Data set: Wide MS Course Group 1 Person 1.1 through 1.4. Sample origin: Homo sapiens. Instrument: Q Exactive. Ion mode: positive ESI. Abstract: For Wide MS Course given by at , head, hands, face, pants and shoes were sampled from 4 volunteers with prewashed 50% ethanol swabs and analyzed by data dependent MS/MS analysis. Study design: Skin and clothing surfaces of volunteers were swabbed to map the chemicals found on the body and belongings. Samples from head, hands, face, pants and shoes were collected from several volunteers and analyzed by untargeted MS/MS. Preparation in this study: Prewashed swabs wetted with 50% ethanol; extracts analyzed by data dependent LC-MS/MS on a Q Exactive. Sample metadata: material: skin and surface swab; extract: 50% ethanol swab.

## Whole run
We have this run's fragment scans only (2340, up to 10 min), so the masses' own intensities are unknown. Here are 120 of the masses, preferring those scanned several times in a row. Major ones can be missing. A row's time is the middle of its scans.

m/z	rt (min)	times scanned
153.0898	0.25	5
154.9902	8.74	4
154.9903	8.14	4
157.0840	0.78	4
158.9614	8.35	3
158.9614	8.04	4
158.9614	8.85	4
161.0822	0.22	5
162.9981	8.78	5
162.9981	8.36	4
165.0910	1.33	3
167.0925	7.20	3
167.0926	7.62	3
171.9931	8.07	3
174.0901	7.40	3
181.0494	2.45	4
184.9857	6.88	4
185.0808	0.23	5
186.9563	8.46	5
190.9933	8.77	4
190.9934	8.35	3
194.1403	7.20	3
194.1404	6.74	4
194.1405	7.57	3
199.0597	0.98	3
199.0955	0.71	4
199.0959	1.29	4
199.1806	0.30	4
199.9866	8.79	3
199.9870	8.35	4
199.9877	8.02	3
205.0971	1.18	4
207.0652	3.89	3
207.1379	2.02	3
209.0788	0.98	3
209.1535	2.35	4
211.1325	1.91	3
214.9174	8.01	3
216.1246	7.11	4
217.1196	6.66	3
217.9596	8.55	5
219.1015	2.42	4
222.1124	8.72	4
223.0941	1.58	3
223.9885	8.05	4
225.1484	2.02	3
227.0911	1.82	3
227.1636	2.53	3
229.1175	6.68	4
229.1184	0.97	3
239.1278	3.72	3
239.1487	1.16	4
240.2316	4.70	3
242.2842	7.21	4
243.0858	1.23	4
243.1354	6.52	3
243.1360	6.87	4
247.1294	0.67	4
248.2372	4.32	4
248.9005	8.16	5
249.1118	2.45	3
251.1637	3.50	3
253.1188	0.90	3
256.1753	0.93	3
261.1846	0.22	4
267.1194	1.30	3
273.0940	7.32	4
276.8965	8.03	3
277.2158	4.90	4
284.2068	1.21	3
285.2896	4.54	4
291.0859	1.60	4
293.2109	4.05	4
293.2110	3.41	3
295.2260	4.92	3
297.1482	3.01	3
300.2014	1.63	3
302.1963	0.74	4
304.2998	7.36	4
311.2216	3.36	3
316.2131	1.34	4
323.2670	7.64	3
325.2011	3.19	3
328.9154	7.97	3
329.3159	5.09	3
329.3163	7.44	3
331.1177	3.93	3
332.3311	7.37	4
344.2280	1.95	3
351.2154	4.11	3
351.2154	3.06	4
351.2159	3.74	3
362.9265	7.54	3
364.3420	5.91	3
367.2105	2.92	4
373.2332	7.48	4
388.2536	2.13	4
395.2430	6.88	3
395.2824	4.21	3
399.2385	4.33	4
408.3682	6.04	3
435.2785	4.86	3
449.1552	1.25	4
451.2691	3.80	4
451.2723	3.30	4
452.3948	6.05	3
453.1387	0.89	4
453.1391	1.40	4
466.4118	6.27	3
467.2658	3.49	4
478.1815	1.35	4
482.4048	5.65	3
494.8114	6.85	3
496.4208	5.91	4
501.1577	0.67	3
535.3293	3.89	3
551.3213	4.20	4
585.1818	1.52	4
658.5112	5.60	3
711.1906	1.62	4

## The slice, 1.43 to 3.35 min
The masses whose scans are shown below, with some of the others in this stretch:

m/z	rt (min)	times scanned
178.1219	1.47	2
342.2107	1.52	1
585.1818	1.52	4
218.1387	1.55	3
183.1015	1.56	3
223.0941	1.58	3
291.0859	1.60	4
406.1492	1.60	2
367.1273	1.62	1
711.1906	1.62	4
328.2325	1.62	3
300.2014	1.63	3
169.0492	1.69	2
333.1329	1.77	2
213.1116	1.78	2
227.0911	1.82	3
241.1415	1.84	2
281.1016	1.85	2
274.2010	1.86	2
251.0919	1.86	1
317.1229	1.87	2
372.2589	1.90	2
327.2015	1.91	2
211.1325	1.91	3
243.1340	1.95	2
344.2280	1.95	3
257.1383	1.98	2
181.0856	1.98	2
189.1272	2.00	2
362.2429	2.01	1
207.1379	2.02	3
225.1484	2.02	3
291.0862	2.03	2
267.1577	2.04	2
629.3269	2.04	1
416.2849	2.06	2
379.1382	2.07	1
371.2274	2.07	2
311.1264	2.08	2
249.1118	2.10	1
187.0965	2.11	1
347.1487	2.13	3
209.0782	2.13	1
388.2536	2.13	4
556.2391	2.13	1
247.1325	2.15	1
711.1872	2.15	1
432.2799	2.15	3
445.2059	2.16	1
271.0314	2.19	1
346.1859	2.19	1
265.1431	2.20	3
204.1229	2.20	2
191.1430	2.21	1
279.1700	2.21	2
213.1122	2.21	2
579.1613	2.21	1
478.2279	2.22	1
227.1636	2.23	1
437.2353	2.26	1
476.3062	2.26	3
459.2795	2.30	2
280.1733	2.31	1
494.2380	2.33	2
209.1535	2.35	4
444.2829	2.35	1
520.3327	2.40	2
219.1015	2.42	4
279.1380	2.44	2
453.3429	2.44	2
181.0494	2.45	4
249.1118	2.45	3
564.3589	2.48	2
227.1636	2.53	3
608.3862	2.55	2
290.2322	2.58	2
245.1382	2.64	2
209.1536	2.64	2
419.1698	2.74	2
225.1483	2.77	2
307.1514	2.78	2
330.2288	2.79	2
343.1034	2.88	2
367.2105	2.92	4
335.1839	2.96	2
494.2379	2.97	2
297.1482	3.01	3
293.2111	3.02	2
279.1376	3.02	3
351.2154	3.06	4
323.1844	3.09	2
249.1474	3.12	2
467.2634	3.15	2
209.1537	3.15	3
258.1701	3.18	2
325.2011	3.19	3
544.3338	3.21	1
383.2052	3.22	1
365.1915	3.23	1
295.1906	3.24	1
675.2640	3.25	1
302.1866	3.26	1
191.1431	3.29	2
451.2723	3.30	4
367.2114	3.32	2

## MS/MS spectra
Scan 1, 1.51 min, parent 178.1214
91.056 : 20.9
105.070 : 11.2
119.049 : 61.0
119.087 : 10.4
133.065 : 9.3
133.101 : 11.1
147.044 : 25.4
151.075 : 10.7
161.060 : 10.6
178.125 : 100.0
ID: Neutral losses: CH3NO to 133.101. Low-mass fragments fit 133.101 C10H13+, 105.070 C8H9+.

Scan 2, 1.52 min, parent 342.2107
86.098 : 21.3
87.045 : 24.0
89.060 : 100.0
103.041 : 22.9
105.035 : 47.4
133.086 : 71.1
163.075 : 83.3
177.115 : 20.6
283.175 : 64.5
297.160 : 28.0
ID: Tentative composition C14H32NO8+. A better scan would help confirm this. (p = 0.68).
Peak formulas, by exact mass:
- 89.060 C4H9O2+
- 133.086 C6H13O3+
- 163.075 C10H11O2+
- 177.115 C11H15NO+•
- 283.175 C12H27O7+

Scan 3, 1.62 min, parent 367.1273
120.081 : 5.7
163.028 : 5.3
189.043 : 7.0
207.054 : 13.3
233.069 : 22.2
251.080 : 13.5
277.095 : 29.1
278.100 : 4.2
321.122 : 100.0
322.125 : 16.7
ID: Neutral losses: CH2O2 to 321.122. Low-mass fragments fit 120.081 C8H10N+.

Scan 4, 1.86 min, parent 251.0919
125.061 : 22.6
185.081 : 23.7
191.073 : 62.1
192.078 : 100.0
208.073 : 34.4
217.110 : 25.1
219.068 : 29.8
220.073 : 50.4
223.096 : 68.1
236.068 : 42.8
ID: Neutral losses: CO to 223.096.

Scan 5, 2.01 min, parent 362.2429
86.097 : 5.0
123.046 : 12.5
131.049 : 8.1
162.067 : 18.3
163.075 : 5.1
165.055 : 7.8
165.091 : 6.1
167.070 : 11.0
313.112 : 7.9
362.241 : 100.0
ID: C18H33N3NaO3+; most likely C18H33N3O3 as [M+Na]+. No structure assigned. This ion alone may not settle the call. (p = 0.81).
Peak formulas, by exact mass:
- 86.097 C5H12N+
- 131.049 C9H7O+
- 162.067 C10H10O2+•
- 163.075 C10H11O2+
- 165.055 C9H9O3+
- 165.091 C10H13O2+
- 167.070 C9H11O3+
- 362.241 C18H33N3NaO3+ precursor

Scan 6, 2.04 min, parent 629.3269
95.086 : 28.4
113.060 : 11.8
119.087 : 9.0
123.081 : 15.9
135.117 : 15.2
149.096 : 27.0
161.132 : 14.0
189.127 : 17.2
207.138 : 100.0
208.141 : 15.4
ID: Low-mass fragments fit 161.132 C12H17+, 149.096 C10H13O+, 135.117 C10H15+, 123.081 C8H11O+, 113.060 C6H9O2+, 95.086 C7H11+.

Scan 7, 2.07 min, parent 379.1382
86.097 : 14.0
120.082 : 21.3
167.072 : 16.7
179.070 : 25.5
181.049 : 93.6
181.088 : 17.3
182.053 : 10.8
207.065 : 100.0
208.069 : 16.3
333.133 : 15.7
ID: Neutral losses: CH2O2 to 333.133. Low-mass fragments fit 86.097 C5H12N+.

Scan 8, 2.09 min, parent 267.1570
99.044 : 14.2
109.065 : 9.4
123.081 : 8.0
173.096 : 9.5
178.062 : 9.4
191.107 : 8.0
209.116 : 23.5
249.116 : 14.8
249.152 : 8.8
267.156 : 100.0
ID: Tentative composition C13H24NaO4+. This spectrum alone may not be enough to confirm it.

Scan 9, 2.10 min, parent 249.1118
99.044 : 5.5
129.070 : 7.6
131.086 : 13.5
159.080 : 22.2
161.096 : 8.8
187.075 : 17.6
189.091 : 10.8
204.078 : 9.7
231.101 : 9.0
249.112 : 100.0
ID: Ion formula C14H17O4+; adduct and structure open. (p = 1.00).
Peak formulas, by exact mass:
- 99.044 C5H7O2+
- 129.070 C10H9+
- 131.086 C10H11+
- 159.080 C11H11O+
- 161.096 C11H13O+
- 187.075 C12H11O2+
- 189.091 C12H13O2+
- 204.078 C12H12O3+•
- 231.101 C14H15O3+
- 249.112 C14H17O4+ precursor

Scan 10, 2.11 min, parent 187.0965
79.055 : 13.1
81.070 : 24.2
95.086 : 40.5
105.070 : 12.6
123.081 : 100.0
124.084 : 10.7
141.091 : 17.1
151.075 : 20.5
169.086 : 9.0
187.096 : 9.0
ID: Ion formula C9H15O4+; adduct and structure open. (p = 1.00).
Peak formulas, by exact mass:
- 79.055 C6H7+
- 81.070 C6H9+
- 95.086 C7H11+
- 105.070 C8H9+
- 123.081 C8H11O+
- 141.091 C8H13O2+
- 151.075 C9H11O2+
- 169.086 C9H13O3+
- 187.096 C9H15O4+ precursor

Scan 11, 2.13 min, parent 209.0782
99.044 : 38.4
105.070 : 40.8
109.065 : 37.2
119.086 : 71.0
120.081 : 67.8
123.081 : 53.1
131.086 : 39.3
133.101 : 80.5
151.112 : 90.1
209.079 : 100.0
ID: Low-mass fragments fit 123.081 C8H11O+, 109.065 C7H9O+, 99.044 C5H7O2+.

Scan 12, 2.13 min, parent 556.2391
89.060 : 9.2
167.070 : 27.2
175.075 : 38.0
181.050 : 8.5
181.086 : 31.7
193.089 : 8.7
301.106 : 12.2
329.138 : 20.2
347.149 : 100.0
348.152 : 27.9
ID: C26H38NO12+; most likely C26H34O12 as [M+NH4]+. No structure assigned. (p = 0.99). Likely class: 2-arylbenzofuran flavonoids.
Peak formulas, by exact mass:
- 89.060 C4H9O2+
- 167.070 C9H11O3+
- 175.075 C11H11O2+
- 181.050 C9H9O4+
- 181.086 C10H13O3+
- 301.106 C17H17O5+
- 329.138 C19H21O5+
- 347.149 C19H23O6+

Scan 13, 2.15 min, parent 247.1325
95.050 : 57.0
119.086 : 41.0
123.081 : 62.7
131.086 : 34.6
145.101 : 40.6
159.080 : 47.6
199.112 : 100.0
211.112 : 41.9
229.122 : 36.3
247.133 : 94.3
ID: Ion formula C15H19O3+; adduct and structure open. (p = 1.00).
Peak formulas, by exact mass:
- 95.050 C6H7O+
- 119.086 C9H11+
- 123.081 C8H11O+
- 131.086 C10H11+
- 145.101 C11H13+
- 159.080 C11H11O+
- 199.112 C14H15O+
- 211.112 C15H15O+
- 229.122 C15H17O2+
- 247.133 C15H19O3+ precursor

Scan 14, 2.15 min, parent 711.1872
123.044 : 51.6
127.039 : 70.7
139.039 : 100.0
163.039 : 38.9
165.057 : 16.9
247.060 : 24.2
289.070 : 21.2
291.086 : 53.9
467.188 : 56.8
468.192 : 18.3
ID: C35H35O16+; most likely C35H34O16 as [M+H]+. No structure assigned. (p = 0.94). Likely class: Flavonoids.
Peak formulas, by exact mass:
- 123.044 C7H7O2+
- 127.039 C6H7O3+
- 139.039 C7H7O3+
- 163.039 C9H7O3+
- 247.060 C13H11O5+
- 289.070 C15H13O6+
- 291.086 C15H15O6+
Ranked candidates for C35H34O16 [M+H]+:
- Oc1cc(O)c2c(c1)OC(c1ccc(O)c(O)c1)C(OC1OCC(O)C(O)C1O)C2c1c(O)cc(O)c2c1OC(c1ccc(O)c(O)c1)C(O)C2 (in silico): 16%
- Oc1cc(O)c2c(c1)OC(c1ccc(O)c(O)c1)C(O)C2c1c(OC2OCC(O)C(O)C2O)cc(O)c2c1OC(c1ccc(O)c(O)c1)C(O)C2: 6%
- something else: 78%

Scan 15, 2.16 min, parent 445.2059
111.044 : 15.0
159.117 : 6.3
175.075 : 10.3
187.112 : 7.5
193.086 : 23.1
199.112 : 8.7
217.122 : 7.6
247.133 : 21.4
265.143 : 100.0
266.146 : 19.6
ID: [M+H]+ of C21H32O10; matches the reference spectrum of CC(C=CC1(O)C2(C)COC1(C)CC(OC1OC(CO)C(O)C(O)C1O)C2)=CC(=O)O. A positional isomer or stereoisomer could give the same spectrum. Class: Prenol lipids.
Peak formulas, by exact mass:
- 111.044 C6H7O2+
- 159.117 C12H15+
- 175.075 C11H11O2+
- 187.112 C13H15O+
- 193.086 C11H13O3+
- 199.112 C14H15O+
- 217.122 C14H17O2+
- 247.133 C15H19O3+
- 265.143 C15H21O4+

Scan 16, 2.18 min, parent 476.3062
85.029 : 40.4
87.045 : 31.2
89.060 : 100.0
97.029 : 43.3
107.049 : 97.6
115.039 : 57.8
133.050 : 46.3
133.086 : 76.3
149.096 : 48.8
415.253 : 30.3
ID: Tentatively decaethylene glycol, OCCOCCOCCOCCOCCOCCOCCOCCOCCOCCO (C20H42O11, [M+NH4]+). (p = 0.53). Likely class: Organooxygen compounds.
Peak formulas, by exact mass:
- 85.029 C4H5O2+
- 87.045 C4H7O2+
- 89.060 C4H9O2+
- 97.029 C5H5O2+
- 107.049 C7H7O+
- 115.039 C5H7O3+
- 133.050 C5H9O4+
- 133.086 C6H13O3+
- 149.096 C10H13O+
- 415.253 C18H39O10+
Ranked candidates for C20H42O11 [M+NH4]+:
- decaethylene glycol, OCCOCCOCCOCCOCCOCCOCCOCCOCCOCCO: 53%
- something else: 47%

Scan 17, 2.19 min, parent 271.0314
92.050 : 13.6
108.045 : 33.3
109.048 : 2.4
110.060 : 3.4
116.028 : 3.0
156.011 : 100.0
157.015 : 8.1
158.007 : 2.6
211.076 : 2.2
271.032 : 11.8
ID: [M+H]+, C9H10N4O2S2, Cc1nnc(NS(=O)(=O)c2ccc(N)cc2)s1, sulfamethizole [level 2]. Compound class: Benzenoids / Benzene and substituted derivatives.
Peak formulas, by exact mass:
- 92.050 C6H6N+ from *c1ccc(N)cc1
- 108.045 C6H6NO+
- 116.028 C3H6N3S+
- 156.011 C6H6NO2S+ from *S(=O)(=O)c1ccc(N)cc1
- 271.032 C9H11N4O2S2+ precursor

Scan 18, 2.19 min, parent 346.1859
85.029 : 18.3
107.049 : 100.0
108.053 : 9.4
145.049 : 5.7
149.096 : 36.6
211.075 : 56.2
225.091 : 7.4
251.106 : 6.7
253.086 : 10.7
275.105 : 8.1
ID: C16H28NO7+; most likely C16H24O7 as [M+NH4]+. No structure assigned. (p = 0.99).
Peak formulas, by exact mass:
- 85.029 C4H5O2+
- 107.049 C7H7O+
- 145.049 C6H9O4+
- 149.096 C10H13O+
Ranked candidates for C16H24O7 [M+NH4]+:
- Rhododendrin, CC(CCc1ccc(O)cc1)OC1OC(CO)C(O)C(O)C1O: 46%
- CC(O)CCc1ccc(OC2OC(CO)C(O)C(O)C2O)cc1: 17%
- something else: 37%

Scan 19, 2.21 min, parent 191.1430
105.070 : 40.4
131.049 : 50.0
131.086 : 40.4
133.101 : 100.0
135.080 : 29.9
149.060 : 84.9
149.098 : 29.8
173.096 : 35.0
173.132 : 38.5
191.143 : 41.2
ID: Ion formula C13H19O+; adduct and structure open. (p = 0.99).
Peak formulas, by exact mass:
- 105.070 C8H9+
- 131.086 C10H11+
- 133.101 C10H13+
- 135.080 C9H11O+
- 173.132 C13H17+
- 191.143 C13H19O+ precursor

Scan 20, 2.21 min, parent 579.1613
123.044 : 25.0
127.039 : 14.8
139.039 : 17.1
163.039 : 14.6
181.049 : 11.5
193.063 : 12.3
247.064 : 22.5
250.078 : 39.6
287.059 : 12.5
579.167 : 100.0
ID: Low-mass fragments fit 139.039 C7H7O3+, 127.039 C6H7O3+, 123.044 C7H7O2+.

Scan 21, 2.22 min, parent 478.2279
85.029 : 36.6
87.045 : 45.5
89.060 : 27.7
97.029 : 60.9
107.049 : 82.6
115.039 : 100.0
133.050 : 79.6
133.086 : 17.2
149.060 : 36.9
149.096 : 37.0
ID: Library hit: C1(OC(C)CCc2ccc(O)cc2)OC(COC2OCC(O)(CO)C2O)C(O)C(O)C1O; C21H32O11; [M+NH4]+. Regioisomers cannot be ruled out by MS2. Compound class: Lipids and lipid-like molecules / Fatty Acyls.
Peak formulas, by exact mass:
- 85.029 C4H5O2+
- 87.045 C4H7O2+
- 97.029 C5H5O2+
- 107.049 C7H7O+
- 115.039 C5H7O3+
- 133.050 C5H9O4+
- 149.060 C9H9O2+
- 149.096 C10H13O+

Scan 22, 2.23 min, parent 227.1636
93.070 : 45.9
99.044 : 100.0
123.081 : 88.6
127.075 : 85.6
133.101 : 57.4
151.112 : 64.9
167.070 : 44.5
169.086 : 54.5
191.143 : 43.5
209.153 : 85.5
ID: C13H23O3+; most likely C13H22O3 as [M+H]+. No structure assigned. (p = 0.99).
Peak formulas, by exact mass:
- 93.070 C7H9+
- 99.044 C5H7O2+
- 123.081 C8H11O+
- 127.075 C7H11O2+
- 133.101 C10H13+
- 151.112 C10H15O+
- 169.086 C9H13O3+
- 191.143 C13H19O+
- 209.153 C13H21O2+

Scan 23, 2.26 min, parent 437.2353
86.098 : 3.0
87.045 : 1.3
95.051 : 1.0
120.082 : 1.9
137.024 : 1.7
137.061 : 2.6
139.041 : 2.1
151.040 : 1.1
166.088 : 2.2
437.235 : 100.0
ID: No confident match or formula.

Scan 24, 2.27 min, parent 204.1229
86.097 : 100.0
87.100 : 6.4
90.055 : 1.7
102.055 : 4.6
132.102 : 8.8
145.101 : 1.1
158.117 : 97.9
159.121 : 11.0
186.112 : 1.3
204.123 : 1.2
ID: Ion formula C9H18NO4+; adduct and structure open. (p = 1.00). Likely class: Carboxylic acids and derivatives.
Peak formulas, by exact mass:
- 86.097 C5H12N+
- 102.055 C4H8NO2+
- 132.102 C6H14NO2+
- 158.117 C8H16NO2+
- 204.123 C9H18NO4+ precursor

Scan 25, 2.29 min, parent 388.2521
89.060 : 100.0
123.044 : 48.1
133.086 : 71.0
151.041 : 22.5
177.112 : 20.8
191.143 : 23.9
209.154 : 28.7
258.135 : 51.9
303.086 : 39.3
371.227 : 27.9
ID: Tentatively Octaethylene glycol, OCCOCCOCCOCCOCCOCCOCCOCCO (C16H34O9, [M+NH4]+). (p = 0.60).
Peak formulas, by exact mass:
- 89.060 C4H9O2+
- 123.044 C7H7O2+
- 133.086 C6H13O3+
- 177.112 C8H17O4+
- 191.143 C13H19O+
- 209.154 C13H21O2+
- 371.227 C16H35O9+
Ranked candidates for C16H34O9 [M+NH4]+:
- Octaethylene glycol, OCCOCCOCCOCCOCCOCCOCCOCCO: 60%
- something else: 40%

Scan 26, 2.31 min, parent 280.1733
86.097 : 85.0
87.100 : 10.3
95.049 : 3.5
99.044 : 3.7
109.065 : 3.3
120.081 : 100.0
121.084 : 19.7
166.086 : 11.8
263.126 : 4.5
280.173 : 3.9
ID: Formula candidates: C16H26NOS+, score 0.21. Low-mass fragments fit 120.081 C8H10N+, 86.097 C5H12N+. Possible markers: 120.081 (phenylalanine immonium), 86.097 (leucine or isoleucine immonium).

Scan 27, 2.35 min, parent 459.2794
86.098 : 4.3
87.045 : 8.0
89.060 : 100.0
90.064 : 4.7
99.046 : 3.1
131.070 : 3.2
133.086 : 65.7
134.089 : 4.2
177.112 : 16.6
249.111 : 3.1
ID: Elutes with scan 16, and together they fit one molecule, C20H42O11, as [M+NH4]+ there and [M+H]+ here. Level 3: C20H42O11 | [M+H]+ | decaethylene glycol or isomer | OCCOCCOCCOCCOCCOCCOCCOCCOCCOCCO. Class: Organic oxygen compounds / Organooxygen compounds.
Peak formulas, by exact mass:
- 87.045 C4H7O2+
- 89.060 C4H9O2+
- 131.070 C6H11O3+
- 133.086 C6H13O3+
- 177.112 C8H17O4+

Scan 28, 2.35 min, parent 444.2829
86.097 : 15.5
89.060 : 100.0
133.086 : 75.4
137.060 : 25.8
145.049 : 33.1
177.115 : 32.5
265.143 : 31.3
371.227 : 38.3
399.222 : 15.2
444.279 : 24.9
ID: Low-mass fragments fit 133.086 C6H13O3+, 89.060 C4H9O2+, 86.097 C5H12N+. Possible markers: 133.086 (polyethylene glycol unit), 89.060 (polyethylene glycol unit), 86.097 (leucine or isoleucine immonium).

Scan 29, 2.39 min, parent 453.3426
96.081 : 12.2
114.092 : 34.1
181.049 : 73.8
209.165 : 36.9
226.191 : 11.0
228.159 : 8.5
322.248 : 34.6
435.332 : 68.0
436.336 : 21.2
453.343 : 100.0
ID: Tentative composition C24H45N4O4+. (p = 0.78).
Peak formulas, by exact mass:
- 96.081 C6H10N+
- 114.092 C6H12NO+
- 181.049 C9H9O4+
- 209.165 C12H21N2O+
- 226.191 C12H24N3O+
- 228.159 C12H22NO3+
- 322.248 C18H32N3O2+
- 435.332 C24H43N4O3+
- 453.343 C24H45N4O4+ precursor

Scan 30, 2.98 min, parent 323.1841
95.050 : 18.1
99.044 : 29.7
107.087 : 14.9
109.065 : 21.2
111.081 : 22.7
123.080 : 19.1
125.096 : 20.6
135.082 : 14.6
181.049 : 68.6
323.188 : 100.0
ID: Formula candidates: C18H27O5+, score 0.11. Low-mass fragments fit 125.096 C8H13O+, 123.080 C8H11O+, 111.081 C7H11O+, 109.065 C7H9O+, 99.044 C5H7O2+, 95.050 C6H7O+.

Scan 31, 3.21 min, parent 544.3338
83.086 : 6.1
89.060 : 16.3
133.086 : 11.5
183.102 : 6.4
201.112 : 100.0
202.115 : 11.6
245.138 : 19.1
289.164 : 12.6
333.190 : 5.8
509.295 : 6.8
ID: Tentatively O=C(CCCCCCC(=O)OCCOCCOCCOCCO)OCCOCCOCCOCCO (C24H46O12, [M+NH4]+). (p = 0.61). Likely class: Fatty Acyls.
Peak formulas, by exact mass:
- 83.086 C6H11+
- 89.060 C4H9O2+
- 133.086 C6H13O3+
- 183.102 C10H15O3+
- 201.112 C10H17O4+
- 245.138 C12H21O5+
- 289.164 C14H25O6+
- 509.295 C24H45O11+
Ranked candidates for C24H46O12 [M+NH4]+:
- O=C(CCCCCCC(=O)OCCOCCOCCOCCO)OCCOCCOCCOCCO: 61%
- something else: 39%

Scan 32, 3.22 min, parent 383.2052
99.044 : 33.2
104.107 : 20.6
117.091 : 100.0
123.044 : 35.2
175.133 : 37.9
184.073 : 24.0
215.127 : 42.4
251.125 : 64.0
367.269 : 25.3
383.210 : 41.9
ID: Tentative composition C20H31O7+. This ion alone may not settle the call. (p = 0.66).
Peak formulas, by exact mass:
- 99.044 C5H7O2+
- 117.091 C6H13O2+
- 123.044 C7H7O2+
- 175.133 C9H19O3+
- 215.127 C11H19O4+
- 383.210 C20H31O7+ precursor

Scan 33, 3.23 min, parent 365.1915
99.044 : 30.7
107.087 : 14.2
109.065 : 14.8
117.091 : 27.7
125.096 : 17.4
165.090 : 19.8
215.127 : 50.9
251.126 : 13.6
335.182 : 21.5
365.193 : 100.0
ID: Formula candidates: C15H29N2O8+, score 0.18. Neutral losses: CH2O to 335.182. Low-mass fragments fit 125.096 C8H13O+, 117.091 C6H13O2+, 109.065 C7H9O+, 99.044 C5H7O2+.

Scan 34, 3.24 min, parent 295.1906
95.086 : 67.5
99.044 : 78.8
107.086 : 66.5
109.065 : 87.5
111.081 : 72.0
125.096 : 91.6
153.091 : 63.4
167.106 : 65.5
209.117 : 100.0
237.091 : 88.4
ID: C17H27O4+; most likely C17H26O4 as [M+H]+. No structure assigned. (p = 0.89).
Peak formulas, by exact mass:
- 95.086 C7H11+
- 99.044 C5H7O2+
- 107.086 C8H11+
- 109.065 C7H9O+
- 111.081 C7H11O+
- 125.096 C8H13O+
- 153.091 C9H13O2+
- 167.106 C10H15O2+
- 209.117 C12H17O3+

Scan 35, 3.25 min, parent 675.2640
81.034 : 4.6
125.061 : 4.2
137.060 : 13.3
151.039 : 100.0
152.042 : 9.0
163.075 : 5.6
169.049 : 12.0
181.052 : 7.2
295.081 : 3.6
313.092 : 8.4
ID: Tentatively COc1cc(CC(CO)C(CO)Cc2ccc(OC3OC(COC(=O)c4ccc(O)c(OC)c4)C(O)C(O)C3O)c(OC)c2)ccc1O or a related isomer (C34H42O14, [M+H]+). (p = 0.52). Likely class: Lignan glycosides.
Peak formulas, by exact mass:
- 81.034 C5H5O+
- 137.060 C8H9O2+
- 151.039 C8H7O3+
- 163.075 C10H11O2+
- 169.049 C8H9O4+
- 313.092 C14H17O8+
Ranked candidates for C34H42O14 [M+H]+:
- COc1cc(CC(CO)C(CO)Cc2ccc(OC3OC(COC(=O)c4ccc(O)c(OC)c4)C(O)C(O)C3O)c(OC)c2)ccc1O: 41%
- something else: 59%

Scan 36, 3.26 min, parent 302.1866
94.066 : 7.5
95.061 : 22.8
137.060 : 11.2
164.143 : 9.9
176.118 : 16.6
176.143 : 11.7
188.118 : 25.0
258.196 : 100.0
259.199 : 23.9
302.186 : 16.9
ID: Formula candidates: C17H24N3O2+, score 0.79. If right, neutral C17H23N3O2, [M+H]+. Under C17H24N3O2+: assigned ions: 258.196 C16H24N3+, 188.118 C11H14N3+, 176.143 C12H18N+, 176.118 C10H14N3+, 164.143 C11H18N+, 137.060 C8H9O2+, 95.061 C5H7N2+, 94.066 C6H8N+. Neutral losses: CO2 to 258.196.

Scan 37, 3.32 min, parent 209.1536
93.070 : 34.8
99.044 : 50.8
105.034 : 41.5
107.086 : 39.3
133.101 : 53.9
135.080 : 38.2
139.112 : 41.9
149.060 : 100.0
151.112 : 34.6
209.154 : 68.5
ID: C13H21O2+; most likely C13H20O2 as [M+H]+. No structure assigned. (p = 0.86).
Peak formulas, by exact mass:
- 93.070 C7H9+
- 99.044 C5H7O2+
- 105.034 C7H5O+
- 107.086 C8H11+
- 133.101 C10H13+
- 135.080 C9H11O+
- 139.112 C9H15O+
- 151.112 C10H15O+
- 209.154 C13H21O2+ precursor

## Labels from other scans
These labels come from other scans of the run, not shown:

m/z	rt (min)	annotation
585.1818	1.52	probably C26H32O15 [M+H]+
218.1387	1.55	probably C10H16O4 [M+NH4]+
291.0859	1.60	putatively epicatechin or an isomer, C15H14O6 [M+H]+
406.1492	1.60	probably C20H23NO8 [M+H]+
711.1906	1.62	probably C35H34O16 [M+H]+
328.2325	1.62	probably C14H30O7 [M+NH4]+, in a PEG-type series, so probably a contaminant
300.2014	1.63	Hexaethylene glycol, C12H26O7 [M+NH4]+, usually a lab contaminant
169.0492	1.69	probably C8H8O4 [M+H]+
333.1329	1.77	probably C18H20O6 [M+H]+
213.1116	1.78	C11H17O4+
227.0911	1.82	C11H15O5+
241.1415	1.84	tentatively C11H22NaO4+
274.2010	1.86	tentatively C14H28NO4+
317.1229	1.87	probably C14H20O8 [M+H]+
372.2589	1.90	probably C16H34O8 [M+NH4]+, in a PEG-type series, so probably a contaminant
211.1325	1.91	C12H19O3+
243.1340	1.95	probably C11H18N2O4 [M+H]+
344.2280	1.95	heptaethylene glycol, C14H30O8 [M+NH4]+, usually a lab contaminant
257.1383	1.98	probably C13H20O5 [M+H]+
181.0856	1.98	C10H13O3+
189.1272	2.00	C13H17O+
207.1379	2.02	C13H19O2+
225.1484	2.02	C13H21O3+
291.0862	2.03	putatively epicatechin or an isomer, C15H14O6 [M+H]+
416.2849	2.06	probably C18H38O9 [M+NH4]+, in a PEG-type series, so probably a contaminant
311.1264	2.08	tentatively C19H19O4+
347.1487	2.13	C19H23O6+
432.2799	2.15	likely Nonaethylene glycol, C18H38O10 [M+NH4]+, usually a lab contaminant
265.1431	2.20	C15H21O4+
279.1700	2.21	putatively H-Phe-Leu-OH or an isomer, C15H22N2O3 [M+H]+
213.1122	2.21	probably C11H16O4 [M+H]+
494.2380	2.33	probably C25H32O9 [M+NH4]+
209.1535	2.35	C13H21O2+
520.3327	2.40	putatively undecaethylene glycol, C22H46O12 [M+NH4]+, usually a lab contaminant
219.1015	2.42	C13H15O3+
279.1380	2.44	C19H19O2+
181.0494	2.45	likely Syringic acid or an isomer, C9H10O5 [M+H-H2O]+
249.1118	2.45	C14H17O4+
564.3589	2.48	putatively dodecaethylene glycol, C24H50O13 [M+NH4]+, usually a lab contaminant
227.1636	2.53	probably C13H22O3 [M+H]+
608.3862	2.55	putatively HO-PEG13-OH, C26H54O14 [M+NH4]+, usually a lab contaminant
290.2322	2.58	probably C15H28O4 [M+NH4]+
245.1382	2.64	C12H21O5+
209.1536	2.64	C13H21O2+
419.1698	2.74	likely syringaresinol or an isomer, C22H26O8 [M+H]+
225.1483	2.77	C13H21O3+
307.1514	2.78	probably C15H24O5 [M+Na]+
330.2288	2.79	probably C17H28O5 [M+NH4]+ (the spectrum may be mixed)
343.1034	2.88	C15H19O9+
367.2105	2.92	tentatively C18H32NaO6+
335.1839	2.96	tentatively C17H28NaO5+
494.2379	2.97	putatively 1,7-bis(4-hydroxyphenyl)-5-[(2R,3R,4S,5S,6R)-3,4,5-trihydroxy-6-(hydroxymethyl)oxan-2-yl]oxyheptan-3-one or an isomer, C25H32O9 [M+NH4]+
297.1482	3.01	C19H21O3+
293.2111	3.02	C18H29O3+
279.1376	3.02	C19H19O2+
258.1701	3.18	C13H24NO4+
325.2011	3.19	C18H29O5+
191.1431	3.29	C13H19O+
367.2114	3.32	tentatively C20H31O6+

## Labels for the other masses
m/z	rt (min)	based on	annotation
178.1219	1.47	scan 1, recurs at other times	unknown (perhaps background, or a peak's tail)
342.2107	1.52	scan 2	tentatively C14H32NO8+
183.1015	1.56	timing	probably [M+H-H2O]+ of the molecule that gives 218.1387 (C10H16O4)
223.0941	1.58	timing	probably [M+Na]+ of the molecule that gives 218.1387 (C10H16O4)
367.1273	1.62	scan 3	unknown
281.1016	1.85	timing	probably [M+H-2H2O]+ of the molecule that gives 317.1229 (C14H20O8)
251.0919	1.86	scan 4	unknown
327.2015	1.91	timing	probably [M+H]+ of the molecule that gives 344.2280 (heptaethylene glycol), usually a lab contaminant
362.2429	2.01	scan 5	probably C18H33N3O3 [M+Na]+
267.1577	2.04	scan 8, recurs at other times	tentatively C13H24NaO4+ (perhaps background, or a peak's tail)
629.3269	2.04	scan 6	unknown
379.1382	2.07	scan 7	unknown
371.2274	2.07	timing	probably [M+H]+ of the molecule that gives 388.2536 (tentatively Octaethylene glycol), usually a lab contaminant
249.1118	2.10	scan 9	C14H17O4+
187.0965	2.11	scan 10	C9H15O4+
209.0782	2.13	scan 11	unknown
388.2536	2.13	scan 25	tentatively Octaethylene glycol, C16H34O9 [M+NH4]+, usually a lab contaminant
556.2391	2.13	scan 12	probably C26H34O12 [M+NH4]+
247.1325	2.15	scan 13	C15H19O3+
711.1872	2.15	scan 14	probably C35H34O16 [M+H]+
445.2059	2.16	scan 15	putatively CC(C=CC1(O)C2(C)COC1(C)CC(OC1OC(CO)C(O)C(O)C1O)C2)=CC(=O)O or an isomer, C21H32O10 [M+H]+
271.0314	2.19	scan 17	putatively sulfamethizole, C9H10N4O2S2 [M+H]+, often an added standard
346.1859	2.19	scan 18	probably C16H24O7 [M+NH4]+
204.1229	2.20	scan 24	C9H18NO4+
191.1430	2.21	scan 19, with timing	probably [M+H-2H2O]+ of the molecule that gives 227.1636 (C13H22O3)
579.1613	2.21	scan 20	unknown
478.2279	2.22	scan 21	putatively CC(CCc1ccc(O)cc1)OC1OC(COC2OCC(O)(CO)C2O)C(O)C(O)C1O or an isomer, C21H32O11 [M+NH4]+
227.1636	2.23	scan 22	probably C13H22O3 [M+H]+
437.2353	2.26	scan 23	unknown
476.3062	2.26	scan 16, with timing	probably [M+NH4]+ of the molecule that gives 459.2795 (tentatively decaethylene glycol or an isomer), usually a lab contaminant
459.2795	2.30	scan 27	tentatively decaethylene glycol or an isomer, C20H42O11 [M+H]+, usually a lab contaminant
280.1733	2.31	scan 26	unknown
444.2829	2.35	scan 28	unknown
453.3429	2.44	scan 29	tentatively C24H45N4O4+
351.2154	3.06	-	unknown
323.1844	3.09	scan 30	unknown
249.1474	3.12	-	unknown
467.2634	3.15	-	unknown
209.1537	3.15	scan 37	probably C13H20O2 [M+H]+
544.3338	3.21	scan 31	tentatively O=C(CCCCCCC(=O)OCCOCCOCCOCCO)OCCOCCOCCOCCO, C24H46O12 [M+NH4]+, usually a lab contaminant
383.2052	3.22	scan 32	tentatively C20H31O7+
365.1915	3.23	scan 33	unknown
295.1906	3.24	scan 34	probably C17H26O4 [M+H]+
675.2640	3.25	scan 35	tentatively COc1cc(CC(CO)C(CO)Cc2ccc(OC3OC(COC(=O)c4ccc(O)c(OC)c4)C(O)C(O)C3O)c(OC)c2)ccc1O or an isomer, C34H42O14 [M+H]+
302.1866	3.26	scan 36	unknown
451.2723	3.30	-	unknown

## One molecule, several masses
- At 1.55 min, 3 masses probably come from one molecule, C10H16O4: 218.1387 [M+NH4]+, 223.0941 [M+Na]+ and 183.1015 [M+H-H2O]+.
- At 1.87 min, 2 masses probably come from one molecule, C14H20O8: 317.1229 [M+H]+ and 281.1016 [M+H-2H2O]+.
- At 1.95 min, 2 masses probably come from one molecule, heptaethylene glycol (C14H30O8), usually a lab contaminant: 344.2280 [M+NH4]+ and 327.2015 [M+H]+.
- At 2.13 min, 2 masses probably come from one molecule, tentatively Octaethylene glycol (C16H34O9), usually a lab contaminant: 388.2536 [M+NH4]+ and 371.2274 [M+H]+.
- At 2.23 min, 2 masses probably come from one molecule, C13H22O3: 227.1636 [M+H]+ and 191.1430 [M+H-2H2O]+.
- At 2.30 min, 2 masses probably come from one molecule, tentatively decaethylene glycol or an isomer (C20H42O11), usually a lab contaminant: 459.2795 [M+H]+ and 476.3062 [M+NH4]+.